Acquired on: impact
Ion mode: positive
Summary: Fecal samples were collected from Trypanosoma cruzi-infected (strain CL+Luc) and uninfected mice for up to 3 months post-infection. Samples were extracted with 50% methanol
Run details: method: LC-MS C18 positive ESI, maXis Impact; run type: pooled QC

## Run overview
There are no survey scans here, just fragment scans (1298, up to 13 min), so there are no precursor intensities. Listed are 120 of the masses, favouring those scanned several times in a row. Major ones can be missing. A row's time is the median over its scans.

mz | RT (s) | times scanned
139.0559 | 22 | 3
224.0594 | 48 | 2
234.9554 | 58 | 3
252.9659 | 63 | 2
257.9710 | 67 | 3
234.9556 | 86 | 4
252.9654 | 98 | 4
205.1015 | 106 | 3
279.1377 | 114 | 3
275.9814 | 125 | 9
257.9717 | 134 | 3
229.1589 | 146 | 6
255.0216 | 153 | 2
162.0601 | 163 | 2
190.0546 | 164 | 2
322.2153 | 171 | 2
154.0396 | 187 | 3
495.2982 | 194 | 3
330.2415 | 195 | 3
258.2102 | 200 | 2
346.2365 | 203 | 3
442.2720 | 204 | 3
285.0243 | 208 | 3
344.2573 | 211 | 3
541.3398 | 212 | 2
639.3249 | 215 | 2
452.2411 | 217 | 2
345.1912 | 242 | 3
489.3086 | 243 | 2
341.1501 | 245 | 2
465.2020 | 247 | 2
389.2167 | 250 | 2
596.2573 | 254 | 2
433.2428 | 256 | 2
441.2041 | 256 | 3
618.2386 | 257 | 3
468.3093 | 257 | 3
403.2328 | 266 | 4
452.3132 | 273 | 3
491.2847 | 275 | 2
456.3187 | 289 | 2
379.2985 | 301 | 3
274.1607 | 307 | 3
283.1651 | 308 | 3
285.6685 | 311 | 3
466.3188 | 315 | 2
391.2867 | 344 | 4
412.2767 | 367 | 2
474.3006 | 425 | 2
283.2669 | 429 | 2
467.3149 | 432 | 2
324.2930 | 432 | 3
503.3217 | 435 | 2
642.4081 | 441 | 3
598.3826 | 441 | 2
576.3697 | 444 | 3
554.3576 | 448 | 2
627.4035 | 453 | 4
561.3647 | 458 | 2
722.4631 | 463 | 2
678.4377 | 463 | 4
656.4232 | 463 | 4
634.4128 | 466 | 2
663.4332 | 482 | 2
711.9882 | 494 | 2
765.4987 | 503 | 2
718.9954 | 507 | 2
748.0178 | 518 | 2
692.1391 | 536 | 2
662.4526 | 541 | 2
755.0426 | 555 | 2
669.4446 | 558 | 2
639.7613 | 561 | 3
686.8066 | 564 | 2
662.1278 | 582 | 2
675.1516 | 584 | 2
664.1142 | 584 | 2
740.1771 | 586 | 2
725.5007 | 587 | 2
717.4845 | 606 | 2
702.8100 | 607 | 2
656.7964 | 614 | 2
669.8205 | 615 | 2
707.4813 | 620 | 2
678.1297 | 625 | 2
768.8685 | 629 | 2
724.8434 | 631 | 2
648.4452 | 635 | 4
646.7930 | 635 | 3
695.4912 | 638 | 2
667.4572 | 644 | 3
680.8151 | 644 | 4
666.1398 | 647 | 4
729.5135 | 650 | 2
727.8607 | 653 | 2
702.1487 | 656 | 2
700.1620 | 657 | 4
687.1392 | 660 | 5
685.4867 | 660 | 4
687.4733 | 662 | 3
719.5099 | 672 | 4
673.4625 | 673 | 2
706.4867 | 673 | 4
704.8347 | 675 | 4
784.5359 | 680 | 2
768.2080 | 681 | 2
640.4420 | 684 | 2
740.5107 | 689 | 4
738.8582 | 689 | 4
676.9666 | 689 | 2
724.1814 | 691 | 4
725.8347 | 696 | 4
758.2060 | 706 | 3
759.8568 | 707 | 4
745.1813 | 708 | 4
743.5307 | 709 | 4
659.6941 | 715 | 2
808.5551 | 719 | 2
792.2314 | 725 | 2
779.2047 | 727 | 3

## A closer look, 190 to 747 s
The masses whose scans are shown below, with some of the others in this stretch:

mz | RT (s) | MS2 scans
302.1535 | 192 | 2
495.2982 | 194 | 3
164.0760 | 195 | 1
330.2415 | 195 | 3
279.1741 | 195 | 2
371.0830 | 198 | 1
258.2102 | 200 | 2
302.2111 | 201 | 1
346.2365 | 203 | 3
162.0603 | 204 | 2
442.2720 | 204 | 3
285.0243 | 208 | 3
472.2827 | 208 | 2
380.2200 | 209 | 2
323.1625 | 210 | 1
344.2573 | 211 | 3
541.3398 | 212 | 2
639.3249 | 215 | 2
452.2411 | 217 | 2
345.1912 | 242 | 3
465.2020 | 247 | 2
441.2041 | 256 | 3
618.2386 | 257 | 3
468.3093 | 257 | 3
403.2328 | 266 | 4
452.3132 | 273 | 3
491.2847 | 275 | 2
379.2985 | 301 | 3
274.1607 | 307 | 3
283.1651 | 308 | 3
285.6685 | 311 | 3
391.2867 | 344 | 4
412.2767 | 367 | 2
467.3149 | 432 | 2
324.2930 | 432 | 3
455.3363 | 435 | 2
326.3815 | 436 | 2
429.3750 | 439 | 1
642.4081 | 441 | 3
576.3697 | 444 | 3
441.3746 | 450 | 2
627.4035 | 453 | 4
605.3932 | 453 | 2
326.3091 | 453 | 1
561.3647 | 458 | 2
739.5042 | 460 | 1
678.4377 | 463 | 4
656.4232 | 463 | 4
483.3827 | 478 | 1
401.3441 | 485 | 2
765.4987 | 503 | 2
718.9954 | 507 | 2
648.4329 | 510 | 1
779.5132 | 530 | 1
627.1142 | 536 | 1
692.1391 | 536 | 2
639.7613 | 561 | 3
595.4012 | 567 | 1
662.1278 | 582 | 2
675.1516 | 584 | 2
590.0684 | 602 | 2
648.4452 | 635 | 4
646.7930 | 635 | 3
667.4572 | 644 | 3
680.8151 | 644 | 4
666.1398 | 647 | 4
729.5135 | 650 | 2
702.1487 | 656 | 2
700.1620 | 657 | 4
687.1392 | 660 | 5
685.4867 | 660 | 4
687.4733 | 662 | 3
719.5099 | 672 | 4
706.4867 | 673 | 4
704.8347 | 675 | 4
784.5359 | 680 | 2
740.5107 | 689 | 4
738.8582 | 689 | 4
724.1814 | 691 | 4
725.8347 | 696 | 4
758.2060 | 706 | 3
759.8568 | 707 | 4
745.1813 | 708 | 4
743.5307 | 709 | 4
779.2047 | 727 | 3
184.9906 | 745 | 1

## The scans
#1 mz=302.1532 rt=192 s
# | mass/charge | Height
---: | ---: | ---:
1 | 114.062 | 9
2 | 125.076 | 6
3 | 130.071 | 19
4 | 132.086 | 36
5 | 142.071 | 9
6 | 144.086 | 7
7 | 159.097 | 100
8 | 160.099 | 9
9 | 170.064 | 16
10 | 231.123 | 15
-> Ion formula probably C16H20N3O3+. This scan alone may not settle the call. Some main peaks are unassigned, so the spectrum may be mixed.

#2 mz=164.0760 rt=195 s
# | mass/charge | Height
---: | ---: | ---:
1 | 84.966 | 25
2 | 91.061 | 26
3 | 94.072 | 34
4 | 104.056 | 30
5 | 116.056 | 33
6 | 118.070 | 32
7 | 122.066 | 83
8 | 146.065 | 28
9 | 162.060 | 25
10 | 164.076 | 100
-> Ion formula probably C6H14NO2S+. This scan alone may not settle the call. Some main peaks are unassigned, so the spectrum may be mixed.

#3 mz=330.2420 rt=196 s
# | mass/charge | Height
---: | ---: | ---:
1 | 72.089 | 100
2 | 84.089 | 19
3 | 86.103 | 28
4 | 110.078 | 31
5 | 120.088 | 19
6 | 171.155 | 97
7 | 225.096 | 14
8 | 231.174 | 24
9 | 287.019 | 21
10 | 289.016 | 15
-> Ion formula probably C16H32N3O4+. Some main peaks are unassigned, so the spectrum may be mixed.

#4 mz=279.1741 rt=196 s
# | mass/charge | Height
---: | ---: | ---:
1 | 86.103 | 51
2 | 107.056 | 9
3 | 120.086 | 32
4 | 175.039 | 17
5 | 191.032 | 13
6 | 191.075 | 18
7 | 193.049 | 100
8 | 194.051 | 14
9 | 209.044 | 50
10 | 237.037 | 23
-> Ion formula probably C15H23N2O3+. This scan alone may not settle the call. Some main peaks are unassigned, so the spectrum may be mixed.

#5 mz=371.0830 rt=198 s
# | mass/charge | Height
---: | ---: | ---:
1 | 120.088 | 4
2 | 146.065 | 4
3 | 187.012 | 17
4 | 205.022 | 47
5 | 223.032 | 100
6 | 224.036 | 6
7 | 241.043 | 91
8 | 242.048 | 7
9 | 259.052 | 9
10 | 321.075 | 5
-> Reads as metal adduct ion. This scan alone may not settle the call. (p = 0.67)

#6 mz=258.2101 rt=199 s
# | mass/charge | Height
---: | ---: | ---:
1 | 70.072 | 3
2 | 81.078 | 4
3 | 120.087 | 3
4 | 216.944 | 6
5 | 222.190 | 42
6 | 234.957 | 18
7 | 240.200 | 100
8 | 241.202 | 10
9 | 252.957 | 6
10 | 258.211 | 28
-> Ion formula probably C14H28NO3+. This scan alone may not settle the call.

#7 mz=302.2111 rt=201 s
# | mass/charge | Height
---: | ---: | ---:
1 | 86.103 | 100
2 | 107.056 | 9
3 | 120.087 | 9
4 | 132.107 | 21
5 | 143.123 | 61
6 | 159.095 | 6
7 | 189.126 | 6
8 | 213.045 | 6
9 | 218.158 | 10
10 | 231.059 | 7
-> Ion formula probably C14H28N3O4+. Some main peaks are unassigned, so the spectrum may be mixed.

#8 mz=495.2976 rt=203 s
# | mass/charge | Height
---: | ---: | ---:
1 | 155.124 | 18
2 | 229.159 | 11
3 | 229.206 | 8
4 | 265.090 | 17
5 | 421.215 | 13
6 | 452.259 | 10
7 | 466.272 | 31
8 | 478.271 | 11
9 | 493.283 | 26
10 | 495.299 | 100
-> C28H39N4O4+; most likely C28H38N4O4 as [M+H]+. No structure assigned. This scan alone may not settle the call. (p = 0.85).
Assigned peaks: 229.159 = C16H21O+ | 421.215 = C25H29N2O4+ | 452.259 = C26H34N3O4+ | 466.272 = C27H36N3O4+ | 478.271 = C28H36N3O4+ | 495.299 = C28H39N4O4+ precursor
Possible structures for C28H38N4O4 [M+H]+ (probability): O=C1CC2NCCCNCCCCN(CCCN1)C(=O)CCc1ccc(O)c(c1)Oc1ccc2cc1 (in silico): 11% | O=C1CC2NCCCNCCCCN(CCCN1)C(=O)C(Cc1ccc(O)cc1)c1cc2ccc1O (in silico): 3% | other: 86%

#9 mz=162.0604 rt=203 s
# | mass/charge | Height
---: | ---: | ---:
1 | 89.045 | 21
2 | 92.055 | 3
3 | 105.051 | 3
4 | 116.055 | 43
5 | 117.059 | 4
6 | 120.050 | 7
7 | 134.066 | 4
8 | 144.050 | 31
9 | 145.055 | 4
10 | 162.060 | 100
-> Ion formula probably C6H12NO2S+. This scan alone may not settle the call.

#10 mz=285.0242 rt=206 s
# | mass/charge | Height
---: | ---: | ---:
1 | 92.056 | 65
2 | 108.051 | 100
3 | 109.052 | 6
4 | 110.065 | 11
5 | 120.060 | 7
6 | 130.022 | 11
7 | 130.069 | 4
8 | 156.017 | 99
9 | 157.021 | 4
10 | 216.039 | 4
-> Ion formula probably C10H10ClN4O2S+. This scan alone may not settle the call. Some main peaks are unassigned, so the spectrum may be mixed.

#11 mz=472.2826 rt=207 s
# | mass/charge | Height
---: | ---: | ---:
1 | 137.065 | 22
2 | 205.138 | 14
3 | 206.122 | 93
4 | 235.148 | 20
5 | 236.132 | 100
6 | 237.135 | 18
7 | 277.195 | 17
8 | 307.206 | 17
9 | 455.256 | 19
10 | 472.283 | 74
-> Ion formula probably C26H38N3O5+. (p = 0.64).
Assigned peaks: 235.148 = C18H19+ | 277.195 = C21H25+ | 455.256 = C26H35N2O5+ | 472.283 = C26H38N3O5+ precursor
Possible structures for C26H37N3O5 [M+H]+ (probability): COc1cc(CCC(=O)NCCCN(CCCCN)C(=O)CCc2ccc(O)cc2)ccc1O (in silico): 7% | COc1cc(CCC(=O)NCCCCNCCCNC(=O)CCc2ccc(O)cc2)ccc1O (in silico): 3% | other: 90%

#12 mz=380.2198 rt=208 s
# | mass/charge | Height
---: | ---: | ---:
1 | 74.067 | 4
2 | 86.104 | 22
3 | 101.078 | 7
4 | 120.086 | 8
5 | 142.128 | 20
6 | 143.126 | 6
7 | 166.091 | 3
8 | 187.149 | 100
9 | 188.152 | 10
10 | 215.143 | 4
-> C19H30N3O5+; most likely C19H29N3O5 as [M+H]+. No structure assigned. (p = 0.92). Likely class: Polypeptides.
Assigned peaks: 187.149 = C14H19+
Possible structures for C19H29N3O5 [M+H]+ (probability): Thr-Leu-Phe, CC(C)CC(NC(=O)C(N)C(C)O)C(=O)NC(Cc1ccccc1)C(=O)O: 12% | Thr-Ile-Phe, CCC(C)C(NC(=O)C(N)C(C)O)C(=O)NC(Cc1ccccc1)C(=O)O: 11% | other: 77%

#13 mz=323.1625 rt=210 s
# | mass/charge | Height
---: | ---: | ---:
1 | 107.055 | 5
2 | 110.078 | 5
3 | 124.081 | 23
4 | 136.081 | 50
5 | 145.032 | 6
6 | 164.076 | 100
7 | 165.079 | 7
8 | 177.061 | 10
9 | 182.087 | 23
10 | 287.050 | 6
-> Ion formula probably C16H23N2O5+. Some main peaks are unassigned, so the spectrum may be mixed.

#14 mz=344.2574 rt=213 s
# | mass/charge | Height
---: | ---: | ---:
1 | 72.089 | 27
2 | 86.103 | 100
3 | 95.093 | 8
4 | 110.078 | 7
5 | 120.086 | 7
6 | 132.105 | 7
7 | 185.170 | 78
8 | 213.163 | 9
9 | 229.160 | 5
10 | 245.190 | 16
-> C17H34N3O4+; most likely C17H33N3O4 as [M+H]+. No structure assigned. Some main peaks are unassigned, so the spectrum may be mixed.

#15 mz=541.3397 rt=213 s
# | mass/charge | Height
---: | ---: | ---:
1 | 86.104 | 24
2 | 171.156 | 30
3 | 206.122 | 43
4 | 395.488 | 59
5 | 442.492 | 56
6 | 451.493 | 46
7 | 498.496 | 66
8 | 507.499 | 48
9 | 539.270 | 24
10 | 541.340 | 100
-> Ion formula probably C30H45N4O5+. This scan alone may not settle the call. Some main peaks are unassigned, so the spectrum may be mixed.

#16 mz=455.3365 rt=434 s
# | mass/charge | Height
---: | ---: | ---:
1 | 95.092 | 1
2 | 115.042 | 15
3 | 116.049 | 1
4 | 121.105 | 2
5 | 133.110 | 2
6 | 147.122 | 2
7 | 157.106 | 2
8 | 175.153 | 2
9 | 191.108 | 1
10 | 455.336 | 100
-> Ion formula probably C24H48NaO6+. This scan alone may not settle the call.

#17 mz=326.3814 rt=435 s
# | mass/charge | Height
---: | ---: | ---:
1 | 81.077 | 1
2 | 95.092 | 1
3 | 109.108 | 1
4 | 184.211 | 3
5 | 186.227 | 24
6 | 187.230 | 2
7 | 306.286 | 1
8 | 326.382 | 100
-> Ion formula probably C22H48N+. This scan alone may not settle the call.

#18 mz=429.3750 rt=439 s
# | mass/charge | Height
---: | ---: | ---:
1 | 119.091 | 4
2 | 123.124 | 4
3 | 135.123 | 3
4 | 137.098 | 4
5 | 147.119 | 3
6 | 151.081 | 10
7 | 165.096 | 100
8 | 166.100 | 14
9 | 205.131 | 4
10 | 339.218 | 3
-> Ion formula C29H49O2+; adduct and structure open. This scan alone may not settle the call. Some main peaks are unassigned, so the spectrum may be mixed.

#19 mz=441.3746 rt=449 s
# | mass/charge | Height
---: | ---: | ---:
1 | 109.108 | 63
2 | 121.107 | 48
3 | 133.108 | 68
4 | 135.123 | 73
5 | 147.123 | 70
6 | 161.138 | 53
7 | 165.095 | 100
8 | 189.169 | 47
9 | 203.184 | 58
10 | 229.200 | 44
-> Ion formula C30H49O2+; adduct and structure open. Some main peaks are unassigned, so the spectrum may be mixed.

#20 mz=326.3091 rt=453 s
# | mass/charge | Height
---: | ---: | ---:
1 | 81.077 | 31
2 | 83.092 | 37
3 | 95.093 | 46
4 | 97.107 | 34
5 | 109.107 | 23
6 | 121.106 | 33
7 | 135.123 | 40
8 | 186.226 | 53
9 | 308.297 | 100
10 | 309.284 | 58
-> Ion formula probably C20H40NO2+.

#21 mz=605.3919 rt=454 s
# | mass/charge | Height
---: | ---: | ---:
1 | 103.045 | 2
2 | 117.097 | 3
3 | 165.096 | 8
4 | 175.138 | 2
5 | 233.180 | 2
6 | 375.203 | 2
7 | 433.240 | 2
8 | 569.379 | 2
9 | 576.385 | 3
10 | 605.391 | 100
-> Not annotated.

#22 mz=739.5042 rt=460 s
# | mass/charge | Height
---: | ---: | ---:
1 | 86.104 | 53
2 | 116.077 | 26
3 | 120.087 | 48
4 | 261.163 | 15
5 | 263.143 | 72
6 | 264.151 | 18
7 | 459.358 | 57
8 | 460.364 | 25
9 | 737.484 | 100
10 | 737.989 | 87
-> Ion formula C42H67N4O7+; adduct and structure open. This scan alone may not settle the call.

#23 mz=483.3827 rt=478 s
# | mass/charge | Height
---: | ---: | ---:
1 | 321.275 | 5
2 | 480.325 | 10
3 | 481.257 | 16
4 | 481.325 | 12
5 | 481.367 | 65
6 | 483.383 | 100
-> Ion formula probably C30H52NaO3+.

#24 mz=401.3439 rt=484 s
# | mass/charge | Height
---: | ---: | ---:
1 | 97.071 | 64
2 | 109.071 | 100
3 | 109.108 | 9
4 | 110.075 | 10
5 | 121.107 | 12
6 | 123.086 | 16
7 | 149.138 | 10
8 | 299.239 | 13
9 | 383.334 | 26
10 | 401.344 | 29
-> C27H45O2+; most likely C27H44O2 as [M+H]+. No structure assigned. Some main peaks are unassigned, so the spectrum may be mixed.

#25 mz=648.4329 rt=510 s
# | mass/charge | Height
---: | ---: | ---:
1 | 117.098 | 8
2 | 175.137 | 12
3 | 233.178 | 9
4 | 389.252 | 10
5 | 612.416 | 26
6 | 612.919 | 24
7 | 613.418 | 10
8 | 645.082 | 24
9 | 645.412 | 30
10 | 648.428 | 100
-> Mass differences fit 2 H2O to 612.416.

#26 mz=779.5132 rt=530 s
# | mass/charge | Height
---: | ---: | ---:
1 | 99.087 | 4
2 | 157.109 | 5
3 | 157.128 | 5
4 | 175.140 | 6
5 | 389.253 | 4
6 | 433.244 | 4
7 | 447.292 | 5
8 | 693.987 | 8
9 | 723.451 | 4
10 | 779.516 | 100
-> Mass differences fit C4H8 to 723.451.

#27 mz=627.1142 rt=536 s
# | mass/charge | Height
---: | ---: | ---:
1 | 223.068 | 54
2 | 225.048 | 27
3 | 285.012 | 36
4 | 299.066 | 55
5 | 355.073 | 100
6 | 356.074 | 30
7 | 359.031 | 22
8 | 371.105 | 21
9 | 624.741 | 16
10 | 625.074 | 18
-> Reads as siloxane background ion. (p = 0.95)

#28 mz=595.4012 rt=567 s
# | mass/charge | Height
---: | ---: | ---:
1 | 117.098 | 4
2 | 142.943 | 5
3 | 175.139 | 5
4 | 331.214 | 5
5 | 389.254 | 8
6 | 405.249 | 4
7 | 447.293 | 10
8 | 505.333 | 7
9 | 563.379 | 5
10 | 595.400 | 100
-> Mass differences fit CH4O to 563.379.

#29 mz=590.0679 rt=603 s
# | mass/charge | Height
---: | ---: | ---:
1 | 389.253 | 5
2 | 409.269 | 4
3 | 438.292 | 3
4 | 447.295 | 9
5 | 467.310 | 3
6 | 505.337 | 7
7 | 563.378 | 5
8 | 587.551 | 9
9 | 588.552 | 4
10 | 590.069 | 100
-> Reads as inorganic or metal-containing ion. This scan alone may not settle the call. (p = 0.77)

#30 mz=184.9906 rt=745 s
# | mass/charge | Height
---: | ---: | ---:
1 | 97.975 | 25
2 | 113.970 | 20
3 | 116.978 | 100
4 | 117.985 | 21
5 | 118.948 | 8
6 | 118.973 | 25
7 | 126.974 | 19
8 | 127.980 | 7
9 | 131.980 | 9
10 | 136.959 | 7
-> Reads as inorganic or metal-containing ion. (p = 0.80)

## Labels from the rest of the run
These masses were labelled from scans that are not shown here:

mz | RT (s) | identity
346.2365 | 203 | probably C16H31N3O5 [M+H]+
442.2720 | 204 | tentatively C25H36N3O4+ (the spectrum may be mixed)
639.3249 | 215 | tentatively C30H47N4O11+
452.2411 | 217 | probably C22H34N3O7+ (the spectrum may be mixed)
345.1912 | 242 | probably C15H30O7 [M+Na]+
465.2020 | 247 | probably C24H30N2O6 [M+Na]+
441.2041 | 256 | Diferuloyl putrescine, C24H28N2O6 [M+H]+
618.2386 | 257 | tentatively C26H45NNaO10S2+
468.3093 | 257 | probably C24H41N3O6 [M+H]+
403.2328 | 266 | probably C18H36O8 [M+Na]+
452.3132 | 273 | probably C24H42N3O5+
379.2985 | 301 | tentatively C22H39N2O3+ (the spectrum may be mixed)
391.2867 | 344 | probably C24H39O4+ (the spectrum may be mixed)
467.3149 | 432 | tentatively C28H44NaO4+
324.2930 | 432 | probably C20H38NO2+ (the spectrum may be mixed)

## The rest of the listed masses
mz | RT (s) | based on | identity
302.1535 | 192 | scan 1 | tentatively C16H20N3O3+ (the spectrum may be mixed)
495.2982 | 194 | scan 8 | probably C28H38N4O4 [M+H]+
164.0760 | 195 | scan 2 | tentatively C6H14NO2S+ (the spectrum may be mixed)
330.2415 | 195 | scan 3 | tentatively C16H32N3O4+ (the spectrum may be mixed)
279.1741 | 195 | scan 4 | tentatively C15H23N2O3+ (the spectrum may be mixed)
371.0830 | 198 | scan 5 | probably a metal adduct ion
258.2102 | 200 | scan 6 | tentatively C14H28NO3+
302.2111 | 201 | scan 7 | tentatively C14H28N3O4+ (the spectrum may be mixed)
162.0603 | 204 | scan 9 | tentatively C6H12NO2S+
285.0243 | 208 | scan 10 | tentatively C10H10ClN4O2S+ (the spectrum may be mixed)
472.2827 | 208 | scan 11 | tentatively C26H38N3O5+
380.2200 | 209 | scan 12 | probably C19H29N3O5 [M+H]+
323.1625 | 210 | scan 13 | tentatively C16H23N2O5+ (the spectrum may be mixed)
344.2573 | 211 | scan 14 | probably C17H33N3O4 [M+H]+ (the spectrum may be mixed)
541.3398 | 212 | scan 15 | tentatively C30H45N4O5+ (the spectrum may be mixed)
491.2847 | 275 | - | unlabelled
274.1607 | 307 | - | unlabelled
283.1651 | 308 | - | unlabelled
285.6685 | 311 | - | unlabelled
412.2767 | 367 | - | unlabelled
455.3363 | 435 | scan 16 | tentatively C24H48NaO6+
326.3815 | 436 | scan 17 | tentatively C22H48N+
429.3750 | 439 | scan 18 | probably C29H49O2+ (the spectrum may be mixed)
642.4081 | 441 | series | probably an ethoxylated polymer, one of a series 44.026 Da apart in neutral mass
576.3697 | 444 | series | probably an ethoxylated polymer, one of a series 44.026 Da apart in neutral mass
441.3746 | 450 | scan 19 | probably C30H49O2+ (the spectrum may be mixed)
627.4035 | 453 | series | probably an ethoxylated polymer, one of a series 44.026 Da apart in neutral mass
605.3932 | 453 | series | probably an ethoxylated polymer, one of a series 44.026 Da apart in neutral mass
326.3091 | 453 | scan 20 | tentatively C20H40NO2+
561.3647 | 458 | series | probably an ethoxylated polymer, one of a series 44.026 Da apart in neutral mass
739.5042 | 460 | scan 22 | probably C42H67N4O7+
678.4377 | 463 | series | probably an ethoxylated polymer, one of a series 44.026 Da apart in neutral mass
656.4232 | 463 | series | probably an ethoxylated polymer, one of a series 44.026 Da apart in neutral mass
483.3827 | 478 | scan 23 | tentatively C30H52NaO3+
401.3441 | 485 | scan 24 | probably C27H44O2 [M+H]+ (the spectrum may be mixed)
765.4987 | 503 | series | probably an ethoxylated polymer, one of a series 44.026 Da apart in neutral mass
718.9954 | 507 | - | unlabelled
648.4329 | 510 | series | probably an ethoxylated polymer, one of a series 44.026 Da apart in neutral mass
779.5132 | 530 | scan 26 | unlabelled
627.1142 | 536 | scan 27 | probably a siloxane background ion
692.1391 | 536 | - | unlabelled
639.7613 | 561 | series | probably an ethoxylated polymer, one of a series 44.026 Da apart in neutral mass
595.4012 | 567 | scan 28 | unlabelled
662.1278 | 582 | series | probably an ethoxylated polymer, one of a series 44.026 Da apart in neutral mass
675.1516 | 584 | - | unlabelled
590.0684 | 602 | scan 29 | probably an inorganic or metal-containing ion
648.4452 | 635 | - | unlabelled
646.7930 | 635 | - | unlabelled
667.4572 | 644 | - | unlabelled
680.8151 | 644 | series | probably an ethoxylated polymer, one of a series 44.026 Da apart in neutral mass
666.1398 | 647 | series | probably an ethoxylated polymer, one of a series 44.026 Da apart in neutral mass
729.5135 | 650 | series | probably an ethoxylated polymer, one of a series 44.026 Da apart in neutral mass
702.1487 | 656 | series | probably an ethoxylated polymer, one of a series 44.026 Da apart in neutral mass
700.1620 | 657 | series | probably an ethoxylated polymer, one of a series 44.026 Da apart in neutral mass
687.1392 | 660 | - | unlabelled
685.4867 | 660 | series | probably an ethoxylated polymer, one of a series 44.026 Da apart in neutral mass
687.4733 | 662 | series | probably an ethoxylated polymer, one of a series 44.026 Da apart in neutral mass
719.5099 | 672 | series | probably an ethoxylated polymer, one of a series 44.026 Da apart in neutral mass
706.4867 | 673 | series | probably an ethoxylated polymer, one of a series 44.026 Da apart in neutral mass
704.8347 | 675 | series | probably an ethoxylated polymer, one of a series 44.026 Da apart in neutral mass
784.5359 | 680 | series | probably an ethoxylated polymer, one of a series 44.026 Da apart in neutral mass
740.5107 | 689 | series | probably an ethoxylated polymer, one of a series 44.026 Da apart in neutral mass
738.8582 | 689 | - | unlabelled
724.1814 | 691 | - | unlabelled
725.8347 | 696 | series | probably an ethoxylated polymer, one of a series 44.026 Da apart in neutral mass
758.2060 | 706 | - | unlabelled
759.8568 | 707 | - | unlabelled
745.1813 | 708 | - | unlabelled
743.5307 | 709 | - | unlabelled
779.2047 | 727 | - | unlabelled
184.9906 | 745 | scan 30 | probably an inorganic or metal-containing ion